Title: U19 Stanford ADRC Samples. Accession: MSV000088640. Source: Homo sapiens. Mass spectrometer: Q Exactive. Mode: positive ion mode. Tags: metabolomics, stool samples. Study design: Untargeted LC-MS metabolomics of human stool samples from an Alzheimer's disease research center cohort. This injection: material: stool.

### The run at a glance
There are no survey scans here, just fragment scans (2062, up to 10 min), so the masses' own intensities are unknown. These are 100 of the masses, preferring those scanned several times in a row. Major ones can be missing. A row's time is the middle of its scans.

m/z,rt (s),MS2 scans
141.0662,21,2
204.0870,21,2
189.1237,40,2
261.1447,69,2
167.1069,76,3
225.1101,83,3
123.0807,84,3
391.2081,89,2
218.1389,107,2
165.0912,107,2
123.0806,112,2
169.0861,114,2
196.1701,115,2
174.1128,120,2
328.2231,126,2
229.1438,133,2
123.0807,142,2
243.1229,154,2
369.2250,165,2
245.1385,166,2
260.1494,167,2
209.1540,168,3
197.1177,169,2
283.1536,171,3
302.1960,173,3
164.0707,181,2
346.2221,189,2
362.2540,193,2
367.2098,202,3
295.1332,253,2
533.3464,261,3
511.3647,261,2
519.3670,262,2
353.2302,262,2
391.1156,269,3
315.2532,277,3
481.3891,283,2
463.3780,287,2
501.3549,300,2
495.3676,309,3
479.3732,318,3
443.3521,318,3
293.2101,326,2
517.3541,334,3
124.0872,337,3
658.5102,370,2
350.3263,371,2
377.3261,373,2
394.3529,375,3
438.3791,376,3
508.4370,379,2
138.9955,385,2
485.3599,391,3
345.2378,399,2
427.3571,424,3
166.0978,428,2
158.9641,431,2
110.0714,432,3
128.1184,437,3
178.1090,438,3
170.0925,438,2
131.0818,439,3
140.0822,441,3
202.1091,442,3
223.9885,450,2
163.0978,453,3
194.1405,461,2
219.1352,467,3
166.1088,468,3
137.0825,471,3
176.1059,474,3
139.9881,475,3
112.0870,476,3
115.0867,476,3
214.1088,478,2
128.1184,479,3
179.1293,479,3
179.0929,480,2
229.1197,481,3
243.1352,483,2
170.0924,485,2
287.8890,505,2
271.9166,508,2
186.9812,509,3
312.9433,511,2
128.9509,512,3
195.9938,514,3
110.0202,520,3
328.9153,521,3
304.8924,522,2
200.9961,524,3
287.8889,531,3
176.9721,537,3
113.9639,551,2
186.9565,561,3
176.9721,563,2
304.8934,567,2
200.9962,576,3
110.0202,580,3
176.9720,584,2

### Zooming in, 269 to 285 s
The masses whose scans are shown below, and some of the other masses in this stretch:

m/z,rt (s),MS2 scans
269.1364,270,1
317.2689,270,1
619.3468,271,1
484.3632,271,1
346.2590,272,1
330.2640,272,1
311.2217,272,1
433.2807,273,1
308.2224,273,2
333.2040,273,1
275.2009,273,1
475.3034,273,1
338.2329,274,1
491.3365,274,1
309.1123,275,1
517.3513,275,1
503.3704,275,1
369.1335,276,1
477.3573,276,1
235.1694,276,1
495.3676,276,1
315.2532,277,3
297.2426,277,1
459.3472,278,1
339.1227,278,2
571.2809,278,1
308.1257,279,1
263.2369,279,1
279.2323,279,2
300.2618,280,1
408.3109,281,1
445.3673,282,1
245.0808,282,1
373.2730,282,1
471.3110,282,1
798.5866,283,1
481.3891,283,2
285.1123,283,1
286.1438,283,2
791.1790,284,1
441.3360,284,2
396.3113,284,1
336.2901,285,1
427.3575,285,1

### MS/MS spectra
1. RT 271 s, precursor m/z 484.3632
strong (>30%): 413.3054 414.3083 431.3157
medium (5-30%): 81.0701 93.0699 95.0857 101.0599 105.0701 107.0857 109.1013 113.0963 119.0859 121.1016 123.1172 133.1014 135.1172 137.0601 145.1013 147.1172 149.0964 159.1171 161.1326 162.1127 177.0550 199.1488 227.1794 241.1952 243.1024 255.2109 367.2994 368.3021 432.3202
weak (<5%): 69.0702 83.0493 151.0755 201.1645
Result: Ion C27H50NO6+, likely [M+NH4]+ of C27H46O6; structure open. Likely class: Steroids and steroid derivatives.
Fragment ions: 431.3157 C27H43O4+ loss of 2 H2O + NH3; 413.3054 C27H41O3+; 367.2994 C26H39O+; 255.2109 C19H27+; 243.1024 C15H15O3+; 241.1952 C18H25+; 227.1794 C17H23+; 201.1645 C15H21+; 199.1488 C15H19+; 177.0550 C10H9O3+; 162.1127 C7H16NO3+; 161.1326 C12H17+; 159.1171 C12H15+; 151.0755 C9H11O2+; 149.0964 C10H13O+; 147.1172 C11H15+; 145.1013 C11H13+; 137.0601 C8H9O2+; 135.1172 C10H15+; 133.1014 C10H13+; 123.1172 C9H15+; 121.1016 C9H13+; 119.0859 C9H11+; 113.0963 C7H13O+; 109.1013 C8H13+; 107.0857 C8H11+; 105.0701 C8H9+; 101.0599 C5H9O2+; 95.0857 C7H11+; 93.0699 C7H9+; 83.0493 C5H7O+; 81.0701 C6H9+; 69.0702 C5H9+
Ranked candidates for C27H46O6 [M+NH4]+: CC(CCC(O)C(C)C(=O)O)C1CCC2C3C(O)CC4CC(O)CCC4(C)C3CC(O)C12C 13%; CC(CCCC(C)(O)C(=O)O)C1CCC2C3C(O)CC4CC(O)CCC4(C)C3CC(O)C12C 11%; CC(CCC(O)C(C)C(=O)O)C1C(O)CC2C3C(O)CC4CC(O)CCC4(C)C3CCC21C 3%; other 73%

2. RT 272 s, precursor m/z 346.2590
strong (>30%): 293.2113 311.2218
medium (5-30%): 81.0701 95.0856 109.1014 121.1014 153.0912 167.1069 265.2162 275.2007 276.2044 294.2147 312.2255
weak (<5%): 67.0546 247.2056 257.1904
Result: Ion C18H36NO5+, likely [M+NH4]+ of C18H32O5; structure open. Likely class: Fatty Acyls.
Fragment ions: 311.2218 C18H31O4+ loss of H2O + NH3; 293.2113 C18H29O3+ loss of 2 H2O + NH3; 275.2007 C18H27O2+; 265.2162 C17H29O2+; 257.1904 C18H25O+; 247.2056 C17H27O+; 167.1069 C10H15O2+; 153.0912 C9H13O2+; 121.1014 C9H13+; 109.1014 C8H13+; 95.0856 C7H11+; 81.0701 C6H9+; 67.0546 C5H7+

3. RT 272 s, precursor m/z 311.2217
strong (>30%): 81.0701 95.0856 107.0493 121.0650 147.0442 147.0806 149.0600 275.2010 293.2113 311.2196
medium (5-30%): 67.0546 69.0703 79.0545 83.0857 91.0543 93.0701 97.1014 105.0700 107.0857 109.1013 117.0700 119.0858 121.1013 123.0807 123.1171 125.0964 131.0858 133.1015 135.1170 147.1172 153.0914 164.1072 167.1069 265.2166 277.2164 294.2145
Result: Appears at about the same time as scan 2, and the two masses fit one molecule, C18H32O5, as [M+NH4]+ there and [M+H-H2O]+ here. The ion is then C18H31O4+.
Fragment ions: 311.2196 precursor; 293.2113 C18H29O3+ loss of H2O; 275.2010 C18H27O2+ loss of 2 H2O; 265.2166 C17H29O2+ loss of CH2O2; 149.0600 C9H9O2+; 147.1172 C11H15+ loss of C7H16O4; 147.0806 C10H11O+; 135.1170 C10H15+ loss of C8H16O4; 133.1015 C10H13+ loss of C8H18O4; 131.0858 C10H11+; 123.1171 C9H15+ loss of C9H16O4; 123.0807 C8H11O+ loss of C10H20O3; 121.1013 C9H13+ loss of C9H18O4; 121.0650 C8H9O+ loss of C10H22O3; 119.0858 C9H11+ loss of C9H20O4; 117.0700 C9H9+; 109.1013 C8H13+; 107.0857 C8H11+; 107.0493 C7H7O+; 105.0700 C8H9+; 97.1014 C7H13+; 95.0856 C7H11+; 93.0701 C7H9+; 91.0543 C7H7+; 83.0857 C6H11+; 81.0701 C6H9+; 79.0545 C6H7+; 69.0703 C5H9+; 67.0546 C5H7+

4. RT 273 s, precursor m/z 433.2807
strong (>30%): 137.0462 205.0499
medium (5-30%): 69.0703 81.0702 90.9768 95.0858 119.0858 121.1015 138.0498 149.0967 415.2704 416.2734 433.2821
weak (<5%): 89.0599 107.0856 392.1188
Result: Tentative formulas, best first: C23H37N4O4+, score 0.33. Losses from the precursor: H2O to 415.2704. By mass alone: 149.0967 C10H13O+, 137.0462 C5H5N4O+, 121.1015 C9H13+, 119.0858 C9H11+, 95.0858 C7H11+, 81.0702 C6H9+, 69.0703 C5H9+.

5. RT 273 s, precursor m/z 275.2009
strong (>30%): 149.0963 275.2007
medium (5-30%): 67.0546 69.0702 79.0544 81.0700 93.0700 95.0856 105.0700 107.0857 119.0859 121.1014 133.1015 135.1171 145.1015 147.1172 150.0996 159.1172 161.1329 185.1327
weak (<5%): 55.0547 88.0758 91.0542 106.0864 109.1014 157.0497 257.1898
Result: Composition C18H27O2+; not identified further.
Fragment ions: 275.2007 precursor; 257.1898 C18H25O+ loss of H2O; 185.1327 C14H17+ loss of C4H10O2; 161.1329 C12H17+ loss of C6H10O2; 159.1172 C12H15+ loss of C6H12O2; 149.0963 C10H13O+ loss of C8H14O; 147.1172 C11H15+ loss of C7H12O2; 145.1015 C11H13+ loss of C7H14O2; 135.1171 C10H15+ loss of C8H12O2; 133.1015 C10H13+ loss of C8H14O2; 121.1014 C9H13+ loss of C9H14O2; 119.0859 C9H11+ loss of C9H16O2; 109.1014 C8H13+ loss of C10H14O2; 107.0857 C8H11+ loss of C10H16O2; 105.0700 C8H9+ loss of C10H18O2; 95.0856 C7H11+ loss of C11H16O2; 93.0700 C7H9+ loss of C11H18O2; 91.0542 C7H7+ loss of C11H20O2; 81.0700 C6H9+ loss of C12H18O2; 79.0544 C6H7+ loss of C12H20O2; 69.0702 C5H9+; 67.0546 C5H7+; 55.0547 C4H7+

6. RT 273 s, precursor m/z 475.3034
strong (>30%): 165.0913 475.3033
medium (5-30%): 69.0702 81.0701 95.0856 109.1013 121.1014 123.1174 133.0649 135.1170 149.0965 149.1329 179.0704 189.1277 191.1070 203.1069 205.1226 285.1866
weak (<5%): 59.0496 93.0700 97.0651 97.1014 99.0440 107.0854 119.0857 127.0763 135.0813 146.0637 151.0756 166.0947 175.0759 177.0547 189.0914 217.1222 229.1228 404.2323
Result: Tentative formulas, best first: C26H44NaO6+, score 0.24. By mass alone: 165.0913 C10H13O2+, 151.0756 C9H11O2+, 149.1329 C11H17+, 149.0965 C10H13O+, 135.1170 C10H15+, 123.1174 C9H15+, 121.1014 C9H13+, 119.0857 C9H11+, 109.1013 C8H13+, 107.0854 C8H11+, 99.0440 C5H7O2+, 97.1014 C7H13+, 97.0651 C6H9O+, 95.0856 C7H11+, 93.0700 C7H9+, 81.0701 C6H9+, 69.0702 C5H9+, 59.0496 C3H7O+.

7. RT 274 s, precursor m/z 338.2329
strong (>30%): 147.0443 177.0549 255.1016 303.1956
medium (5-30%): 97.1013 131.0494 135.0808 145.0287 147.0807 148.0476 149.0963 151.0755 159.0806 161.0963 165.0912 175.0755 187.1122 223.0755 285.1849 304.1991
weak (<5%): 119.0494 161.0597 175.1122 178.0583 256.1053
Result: Best ion formula, uncertain: C19H32NO4+.
Fragment ions: 303.1956 C19H27O3+ loss of H2O + NH3; 285.1849 C19H25O2+ loss of 2 H2O + NH3; 177.0549 C10H9O3+; 175.1122 C12H15O+ loss of C7H17NO3; 175.0755 C11H11O2+; 165.0912 C10H13O2+ loss of C9H19NO2; 161.0963 C11H13O+ loss of C8H19NO3; 161.0597 C10H9O2+; 159.0806 C11H11O+; 151.0755 C9H11O2+ loss of C10H21NO2; 149.0963 C10H13O+ loss of C9H19NO3; 147.0807 C10H11O+ loss of C9H21NO3; 147.0443 C9H7O2+; 145.0287 C9H5O2+; 135.0808 C9H11O+; 131.0494 C9H7O+; 119.0494 C8H7O+; 97.1013 C7H13+

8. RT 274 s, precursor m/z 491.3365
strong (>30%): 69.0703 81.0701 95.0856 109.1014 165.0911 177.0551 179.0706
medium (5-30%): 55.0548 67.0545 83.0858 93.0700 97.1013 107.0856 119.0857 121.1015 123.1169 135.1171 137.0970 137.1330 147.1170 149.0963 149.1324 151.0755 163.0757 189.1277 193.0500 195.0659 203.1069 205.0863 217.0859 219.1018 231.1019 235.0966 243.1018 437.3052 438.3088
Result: Best ion formula, uncertain: C29H47O6+.
Fragment ions: 437.3052 C29H41O3+ loss of 3 H2O; 243.1018 C15H15O3+; 235.0966 C13H15O4+; 231.1019 C14H15O3+; 219.1018 C13H15O3+; 217.0859 C13H13O3+; 205.0863 C12H13O3+; 203.1069 C13H15O2+; 195.0659 C10H11O4+; 193.0500 C10H9O4+; 189.1277 C13H17O+; 179.0706 C10H11O3+; 177.0551 C10H9O3+; 165.0911 C10H13O2+; 163.0757 C10H11O2+; 151.0755 C9H11O2+; 149.1324 C11H17+; 149.0963 C10H13O+; 147.1170 C11H15+; 137.1330 C10H17+; 137.0970 C9H13O+; 135.1171 C10H15+; 123.1169 C9H15+; 121.1015 C9H13+; 119.0857 C9H11+; 109.1014 C8H13+; 107.0856 C8H11+; 97.1013 C7H13+; 95.0856 C7H11+; 93.0700 C7H9+; 83.0858 C6H11+; 81.0701 C6H9+; 69.0703 C5H9+; 67.0545 C5H7+; 55.0548 C4H7+

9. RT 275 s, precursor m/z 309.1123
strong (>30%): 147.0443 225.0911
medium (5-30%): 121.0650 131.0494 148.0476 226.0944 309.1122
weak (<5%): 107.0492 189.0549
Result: [M+H]+ of Bisdemethoxycurcumin (C19H16O4); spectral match. O=C(C=Cc1ccc(O)cc1)CC(=O)C=Cc1ccc(O)cc1 The isomer 5-hydroxy-1,7-bis(4-hydroxyphenyl)hepta-1,4,6-trien-3-one (O=C(C=Cc1ccc(O)cc1)C=C(O)C=Cc1ccc(O)cc1) fits about as well. Class: Phenylpropanoids and polyketides > Diarylheptanoids.
Fragment ions: 309.1122 precursor; 225.0911 C15H13O2+ loss of C4H4O2; 189.0549 C11H9O3+ loss of C8H8O; 147.0443 C9H7O2+ loss of C10H10O2; 131.0494 C9H7O+ loss of C10H10O3; 121.0650 C8H9O+ loss of C11H8O3; 107.0492 C7H7O+

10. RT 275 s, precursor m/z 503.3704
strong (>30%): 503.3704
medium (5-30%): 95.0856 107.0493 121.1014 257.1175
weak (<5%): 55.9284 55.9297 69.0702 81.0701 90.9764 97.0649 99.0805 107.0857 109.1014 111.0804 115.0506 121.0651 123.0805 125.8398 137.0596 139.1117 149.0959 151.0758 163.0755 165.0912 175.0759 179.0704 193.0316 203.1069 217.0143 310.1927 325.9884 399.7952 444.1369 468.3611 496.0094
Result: Ion C29H52NaO5+, likely [M+Na]+ of C29H52O5; structure open. This ion alone may not settle the call.
Fragment ions: 503.3704 precursor; 203.1069 C13H15O2+; 179.0704 C10H11O3+; 175.0759 C11H11O2+; 165.0912 C10H13O2+; 163.0755 C10H11O2+; 151.0758 C9H11O2+; 149.0959 C10H13O+; 139.1117 C9H15O+; 137.0596 C8H9O2+; 123.0805 C8H11O+; 121.1014 C9H13+; 121.0651 C8H9O+; 111.0804 C7H11O+; 109.1014 C8H13+; 107.0857 C8H11+; 107.0493 C7H7O+; 99.0805 C6H11O+; 97.0649 C6H9O+; 95.0856 C7H11+; 81.0701 C6H9+; 69.0702 C5H9+

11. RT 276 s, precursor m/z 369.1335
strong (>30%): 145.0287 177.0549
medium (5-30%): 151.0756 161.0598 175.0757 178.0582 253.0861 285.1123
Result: [M+H]+ of C21H20O6, probably curcumin, COc1cc(C=CC(=O)CC(=O)C=Cc2ccc(O)c(OC)c2)ccc1O.
Fragment ions: 285.1123 C17H17O4+ loss of C4H4O2; 253.0861 C16H13O3+ loss of C5H8O3; 177.0549 C10H9O3+ feruloyl acylium; 175.0757 C11H11O2+ loss of C10H10O4; 161.0598 C10H9O2+; 151.0756 C9H11O2+ (piece *C=Cc1ccc(O)c(OC)c1); 145.0287 C9H5O2+
Ranked candidates for C21H20O6 [M+H]+: curcumin, COc1cc(C=CC(=O)CC(=O)C=Cc2ccc(O)c(OC)c2)ccc1O 87%; other 13%

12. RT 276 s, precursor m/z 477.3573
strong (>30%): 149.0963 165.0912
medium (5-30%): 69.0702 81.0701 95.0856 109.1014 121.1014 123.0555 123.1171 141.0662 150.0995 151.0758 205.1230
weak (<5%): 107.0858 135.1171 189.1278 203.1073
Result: Composition C29H49O5+; not identified further. Likely class: Prenol lipids.
Fragment ions: 205.1230 C13H17O2+; 203.1073 C13H15O2+; 189.1278 C13H17O+; 165.0912 C10H13O2+; 151.0758 C9H11O2+; 149.0963 C10H13O+; 135.1171 C10H15+; 123.1171 C9H15+; 121.1014 C9H13+; 109.1014 C8H13+; 107.0858 C8H11+; 95.0856 C7H11+; 81.0701 C6H9+; 69.0702 C5H9+

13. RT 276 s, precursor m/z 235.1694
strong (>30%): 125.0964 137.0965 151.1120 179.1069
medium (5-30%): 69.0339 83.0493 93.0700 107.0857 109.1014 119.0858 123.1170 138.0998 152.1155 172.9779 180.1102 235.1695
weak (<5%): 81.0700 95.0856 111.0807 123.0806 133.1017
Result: Ion C15H23O2+, likely [M+H]+ of C15H22O2; structure open.
Fragment ions: 235.1695 precursor; 179.1069 C11H15O2+ loss of C4H8; 151.1120 C10H15O+ loss of C5H8O; 137.0965 C9H13O+ loss of C6H10O; 133.1017 C10H13+ loss of C5H10O2; 125.0964 C8H13O+ loss of C7H10O; 123.1170 C9H15+ loss of C6H8O2; 123.0806 C8H11O+ loss of C7H12O; 119.0858 C9H11+ loss of C6H12O2; 111.0807 C7H11O+ loss of C8H12O; 109.1014 C8H13+ loss of C7H10O2; 107.0857 C8H11+ loss of C7H12O2; 95.0856 C7H11+ loss of C8H12O2; 93.0700 C7H9+ loss of C8H14O2; 83.0493 C5H7O+ loss of C10H16O; 81.0700 C6H9+ loss of C9H14O2; 69.0339 C4H5O+ loss of C11H18O
Ranked candidates for C15H22O2 [M+H]+: CC(C)=CC(=O)CC(C)C1CCC(C)=CC1=O 25%; 3,7,11-trimethyl-9-oxododeca-2,7,10-trienal, CC(C)=CC(=O)C=C(C)CCCC(C)=CC=O 4%; CC(C)=CC(=O)CC1(C)C2CCC1(C)C(=O)C2 3%; other 68%

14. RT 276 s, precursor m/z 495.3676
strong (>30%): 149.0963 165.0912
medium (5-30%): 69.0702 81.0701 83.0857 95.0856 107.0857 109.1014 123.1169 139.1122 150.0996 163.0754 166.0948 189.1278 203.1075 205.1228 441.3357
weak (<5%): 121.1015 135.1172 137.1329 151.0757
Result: Ion C29H51O6+, likely [M+H]+ of C29H50O6; structure open.
Fragment ions: 441.3357 C29H45O3+ loss of 3 H2O; 205.1228 C13H17O2+; 203.1075 C13H15O2+; 189.1278 C13H17O+; 165.0912 C10H13O2+; 163.0754 C10H11O2+; 151.0757 C9H11O2+; 149.0963 C10H13O+; 139.1122 C9H15O+; 137.1329 C10H17+; 135.1172 C10H15+; 123.1169 C9H15+; 121.1015 C9H13+; 109.1014 C8H13+; 107.0857 C8H11+; 95.0856 C7H11+; 83.0857 C6H11+; 81.0701 C6H9+; 69.0702 C5H9+

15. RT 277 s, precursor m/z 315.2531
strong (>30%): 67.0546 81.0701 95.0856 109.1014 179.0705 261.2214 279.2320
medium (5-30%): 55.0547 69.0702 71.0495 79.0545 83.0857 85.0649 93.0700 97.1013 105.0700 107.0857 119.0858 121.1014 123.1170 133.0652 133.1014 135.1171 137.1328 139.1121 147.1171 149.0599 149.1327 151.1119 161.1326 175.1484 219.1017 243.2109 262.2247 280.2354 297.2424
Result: Ion C18H35O4+, likely [M+H]+ of C18H34O4; structure open.
Fragment ions: 297.2424 C18H33O3+ loss of H2O; 279.2320 C18H31O2+ loss of 2 H2O; 261.2214 C18H29O+ loss of 3 H2O; 243.2109 C18H27+; 161.1326 C12H17+; 151.1119 C10H15O+; 149.1327 C11H17+; 147.1171 C11H15+; 139.1121 C9H15O+ loss of C9H20O3; 137.1328 C10H17+ loss of C8H18O4; 135.1171 C10H15+; 133.1014 C10H13+; 133.0652 C9H9O+; 123.1170 C9H15+ loss of C9H20O4; 121.1014 C9H13+; 119.0858 C9H11+; 109.1014 C8H13+; 107.0857 C8H11+; 105.0700 C8H9+; 97.1013 C7H13+; 95.0856 C7H11+; 93.0700 C7H9+; 85.0649 C5H9O+; 83.0857 C6H11+; 81.0701 C6H9+; 79.0545 C6H7+; 71.0495 C4H7O+; 69.0702 C5H9+; 67.0546 C5H7+; 55.0547 C4H7+
Ranked candidates for C18H34O4 [M+H]+: 18-hydroxy-(9,10)-epoxy-octadecanoate, O=C(O)CCCCCCCC1OC1CCCCCCCCO 10%; other 90%

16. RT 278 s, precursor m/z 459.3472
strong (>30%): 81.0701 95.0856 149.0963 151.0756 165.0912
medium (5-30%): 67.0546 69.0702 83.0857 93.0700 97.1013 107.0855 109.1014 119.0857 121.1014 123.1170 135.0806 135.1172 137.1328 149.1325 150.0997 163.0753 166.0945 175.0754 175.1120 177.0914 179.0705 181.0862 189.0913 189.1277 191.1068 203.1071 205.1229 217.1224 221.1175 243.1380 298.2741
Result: Appears at about the same time as scan 14, and the two masses fit one molecule, C29H50O6, as [M+H]+ there and [M+H-2H2O]+ here. The ion is then C29H47O4+.
Fragment ions: 243.1380 C16H19O2+; 221.1175 C13H17O3+; 217.1224 C14H17O2+; 205.1229 C13H17O2+; 203.1071 C13H15O2+; 191.1068 C12H15O2+; 189.1277 C13H17O+; 189.0913 C12H13O2+; 181.0862 C10H13O3+; 179.0705 C10H11O3+; 177.0914 C11H13O2+; 175.1120 C12H15O+; 175.0754 C11H11O2+; 165.0912 C10H13O2+; 163.0753 C10H11O2+; 151.0756 C9H11O2+; 149.1325 C11H17+; 149.0963 C10H13O+; 137.1328 C10H17+; 135.1172 C10H15+; 135.0806 C9H11O+; 123.1170 C9H15+; 121.1014 C9H13+; 119.0857 C9H11+; 109.1014 C8H13+; 107.0855 C8H11+; 97.1013 C7H13+; 95.0856 C7H11+; 93.0700 C7H9+; 83.0857 C6H11+; 81.0701 C6H9+; 69.0702 C5H9+; 67.0546 C5H7+

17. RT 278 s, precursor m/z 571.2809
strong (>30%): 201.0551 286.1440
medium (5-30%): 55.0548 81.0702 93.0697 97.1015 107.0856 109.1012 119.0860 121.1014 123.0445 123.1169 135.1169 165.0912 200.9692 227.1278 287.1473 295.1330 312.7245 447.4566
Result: Best ion formula, uncertain: C34H39N2O6+.
Fragment ions: 295.1330 C19H19O3+; 286.1440 C17H20NO3+; 227.1278 C12H19O4+; 201.0551 C12H9O3+; 165.0912 C10H13O2+; 135.1169 C10H15+; 123.1169 C9H15+; 123.0445 C7H7O2+; 121.1014 C9H13+; 119.0860 C9H11+; 109.1012 C8H13+; 107.0856 C8H11+; 97.1015 C7H13+; 93.0697 C7H9+; 81.0702 C6H9+; 55.0548 C4H7+

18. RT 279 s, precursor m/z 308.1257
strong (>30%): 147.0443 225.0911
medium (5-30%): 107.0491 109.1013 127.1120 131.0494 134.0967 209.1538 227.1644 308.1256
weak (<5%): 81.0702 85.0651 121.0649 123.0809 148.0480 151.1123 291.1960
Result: [M+Na]+ of C17H19NO3, probably Piperine, O=C(C=CC=Cc1ccc2c(c1)OCO2)N1CCCCC1. This ion alone may not settle the call.
Fragment ions: 308.1256 precursor; 225.0911 C15H13O2+ loss of C2H6NNaO; 151.1123 C10H15O+ loss of C7H4NNaO2; 147.0443 C9H7O2+ (piece *C=Cc1ccc2c(c1)OCO2); 134.0967 C9H12N+ loss of C8H7NaO3; 131.0494 C9H7O+ loss of C8H12NNaO2; 127.1120 C8H15O+ loss of C9H4NNaO2; 123.0809 C8H11O+ loss of C9H8NNaO2; 121.0649 C8H9O+ loss of C9H10NNaO2; 109.1013 C8H13+ loss of C9H6NNaO3; 107.0491 C7H7O+; 85.0651 C5H9O+; 81.0702 C6H9+

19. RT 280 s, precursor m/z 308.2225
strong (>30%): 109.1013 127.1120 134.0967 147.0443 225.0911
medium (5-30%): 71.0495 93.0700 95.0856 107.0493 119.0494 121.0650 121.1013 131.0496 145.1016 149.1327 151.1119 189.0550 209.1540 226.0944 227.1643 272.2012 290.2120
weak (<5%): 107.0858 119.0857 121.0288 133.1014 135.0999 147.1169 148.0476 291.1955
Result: Composition C18H30NO3+; not identified further.
Fragment ions: 291.1955 C18H27O3+ loss of NH3; 290.2120 C18H28NO2+ loss of H2O; 272.2012 C18H26NO+ loss of 2 H2O; 227.1643 C13H23O3+ loss of C5H7N; 209.1540 C13H21O2+ loss of C5H9NO; 151.1119 C10H15O+ loss of C8H15NO2; 149.1327 C11H17+ loss of C7H13NO3; 147.1169 C11H15+ loss of C7H15NO3; 147.0443 C9H7O2+; 145.1016 C11H13+ loss of C7H17NO3; 133.1014 C10H13+ loss of C8H17NO3; 131.0496 C9H7O+; 127.1120 C8H15O+ loss of C10H15NO2; 121.1013 C9H13+ loss of C9H17NO3; 121.0650 C8H9O+ loss of C10H21NO2; 121.0288 C7H5O2+ loss of C11H25NO; 119.0857 C9H11+ loss of C9H19NO3; 119.0494 C8H7O+ loss of C10H23NO2; 109.1013 C8H13+ loss of C10H17NO3; 107.0858 C8H11+; 107.0493 C7H7O+; 95.0856 C7H11+; 93.0700 C7H9+; 71.0495 C4H7O+

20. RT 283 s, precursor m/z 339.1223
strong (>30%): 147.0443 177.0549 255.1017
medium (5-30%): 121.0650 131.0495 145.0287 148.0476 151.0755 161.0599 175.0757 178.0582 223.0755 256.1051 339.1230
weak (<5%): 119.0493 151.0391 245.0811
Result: Neutral formula C20H18O5 ([M+H]+); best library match Demethoxycurcumin, SMILES COc1cc(C=CC(=O)CC(=O)C=Cc2ccc(O)cc2)ccc1O.
Fragment ions: 339.1230 precursor; 255.1017 C16H15O3+ loss of C4H4O2; 245.0811 C14H13O4+ (piece *C=CC(=O)CC(=O)C=Cc1ccc(O)c(OC)c1); 223.0755 C15H11O2+ loss of C5H8O3; 177.0549 C10H9O3+ feruloyl acylium; 175.0757 C11H11O2+ loss of C9H8O3; 161.0599 C10H9O2+ (piece *CC(=O)C=Cc1ccc(O)cc1); 151.0755 C9H11O2+ loss of C11H8O3; 151.0391 C8H7O3+ loss of C12H12O2; 147.0443 C9H7O2+ coumaroyl acylium; 145.0287 C9H5O2+ loss of C11H14O3; 131.0495 C9H7O+; 121.0650 C8H9O+ (piece *C=Cc1ccc(O)cc1); 119.0493 C8H7O+ (piece *C=Cc1ccc(O)cc1)

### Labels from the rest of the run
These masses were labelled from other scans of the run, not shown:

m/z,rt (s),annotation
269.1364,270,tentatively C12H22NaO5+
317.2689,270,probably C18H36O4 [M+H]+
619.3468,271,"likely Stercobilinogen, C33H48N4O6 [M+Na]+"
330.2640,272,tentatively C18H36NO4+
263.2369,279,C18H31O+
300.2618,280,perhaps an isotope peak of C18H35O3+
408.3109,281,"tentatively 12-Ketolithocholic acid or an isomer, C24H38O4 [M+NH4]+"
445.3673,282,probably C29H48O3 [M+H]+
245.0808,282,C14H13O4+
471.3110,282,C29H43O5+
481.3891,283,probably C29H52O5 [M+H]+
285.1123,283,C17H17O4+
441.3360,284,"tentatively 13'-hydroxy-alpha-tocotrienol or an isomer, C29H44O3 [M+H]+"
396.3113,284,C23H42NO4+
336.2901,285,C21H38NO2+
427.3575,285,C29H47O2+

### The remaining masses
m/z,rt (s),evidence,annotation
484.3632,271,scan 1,probably C27H46O6 [M+NH4]+
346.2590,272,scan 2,probably C18H32O5 [M+NH4]+
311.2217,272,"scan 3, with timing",probably [M+H-H2O]+ of the molecule that gives 346.2590 (C18H32O5)
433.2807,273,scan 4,unlabelled
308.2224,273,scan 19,C18H30NO3+
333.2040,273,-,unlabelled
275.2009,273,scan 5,C18H27O2+
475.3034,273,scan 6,unlabelled
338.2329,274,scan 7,tentatively C19H32NO4+
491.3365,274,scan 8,tentatively C29H47O6+
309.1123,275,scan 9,"putatively Bisdemethoxycurcumin or an isomer, C19H16O4 [M+H]+"
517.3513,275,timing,probably [M+Na]+ of the molecule that gives 495.3676 (C29H50O6)
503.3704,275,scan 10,probably C29H52O5 [M+Na]+
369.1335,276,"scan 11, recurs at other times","likely curcumin, C21H20O6 [M+H]+ (perhaps background, or a peak's tail)"
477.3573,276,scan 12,C29H49O5+
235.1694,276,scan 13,probably C15H22O2 [M+H]+
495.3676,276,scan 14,probably C29H50O6 [M+H]+
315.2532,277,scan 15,probably C18H34O4 [M+H]+
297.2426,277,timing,probably [M+H-H2O]+ of the molecule that gives 315.2532 (C18H34O4)
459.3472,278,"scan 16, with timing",probably [M+H-2H2O]+ of the molecule that gives 495.3676 (C29H50O6)
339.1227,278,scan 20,"putatively Demethoxycurcumin, C20H18O5 [M+H]+"
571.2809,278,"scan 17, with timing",probably [2M+H]+ of the molecule that gives 308.1257 (likely Piperine)
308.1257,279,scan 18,"likely Piperine, C17H19NO3 [M+Na]+"
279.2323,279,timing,probably [M+H-2H2O]+ of the molecule that gives 315.2532 (C18H34O4)
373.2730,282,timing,probably [M+H-H2O]+ of the molecule that gives 408.3109 (tentatively 12-Ketolithocholic acid or an isomer)
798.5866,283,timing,probably [2M+NH4]+ of the molecule that gives 408.3109 (tentatively 12-Ketolithocholic acid or an isomer)
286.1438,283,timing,probably [M+H]+ of the molecule that gives 308.1257 (likely Piperine)
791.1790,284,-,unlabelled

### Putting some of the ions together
- At 272 s, 2 masses probably come from one molecule, C18H32O5: 346.2590 [M+NH4]+ and 311.2217 [M+H-H2O]+.
- At 276 s, 3 masses probably come from one molecule, C29H50O6: 495.3676 [M+H]+, 517.3513 [M+Na]+ and 459.3472 [M+H-2H2O]+.
- At 277 s, 3 masses probably come from one molecule, C18H34O4: 315.2532 [M+H]+, 297.2426 [M+H-H2O]+ and 279.2323 [M+H-2H2O]+.
- At 279 s, 3 masses probably come from one molecule, likely Piperine (C17H19NO3): 308.1257 [M+Na]+, 286.1438 [M+H]+ and 571.2809 [2M+H]+.
- At 281 s, 3 masses probably come from one molecule, tentatively 12-Ketolithocholic acid or an isomer (C24H38O4): 408.3109 [M+NH4]+, 373.2730 [M+H-H2O]+ and 798.5866 [2M+NH4]+.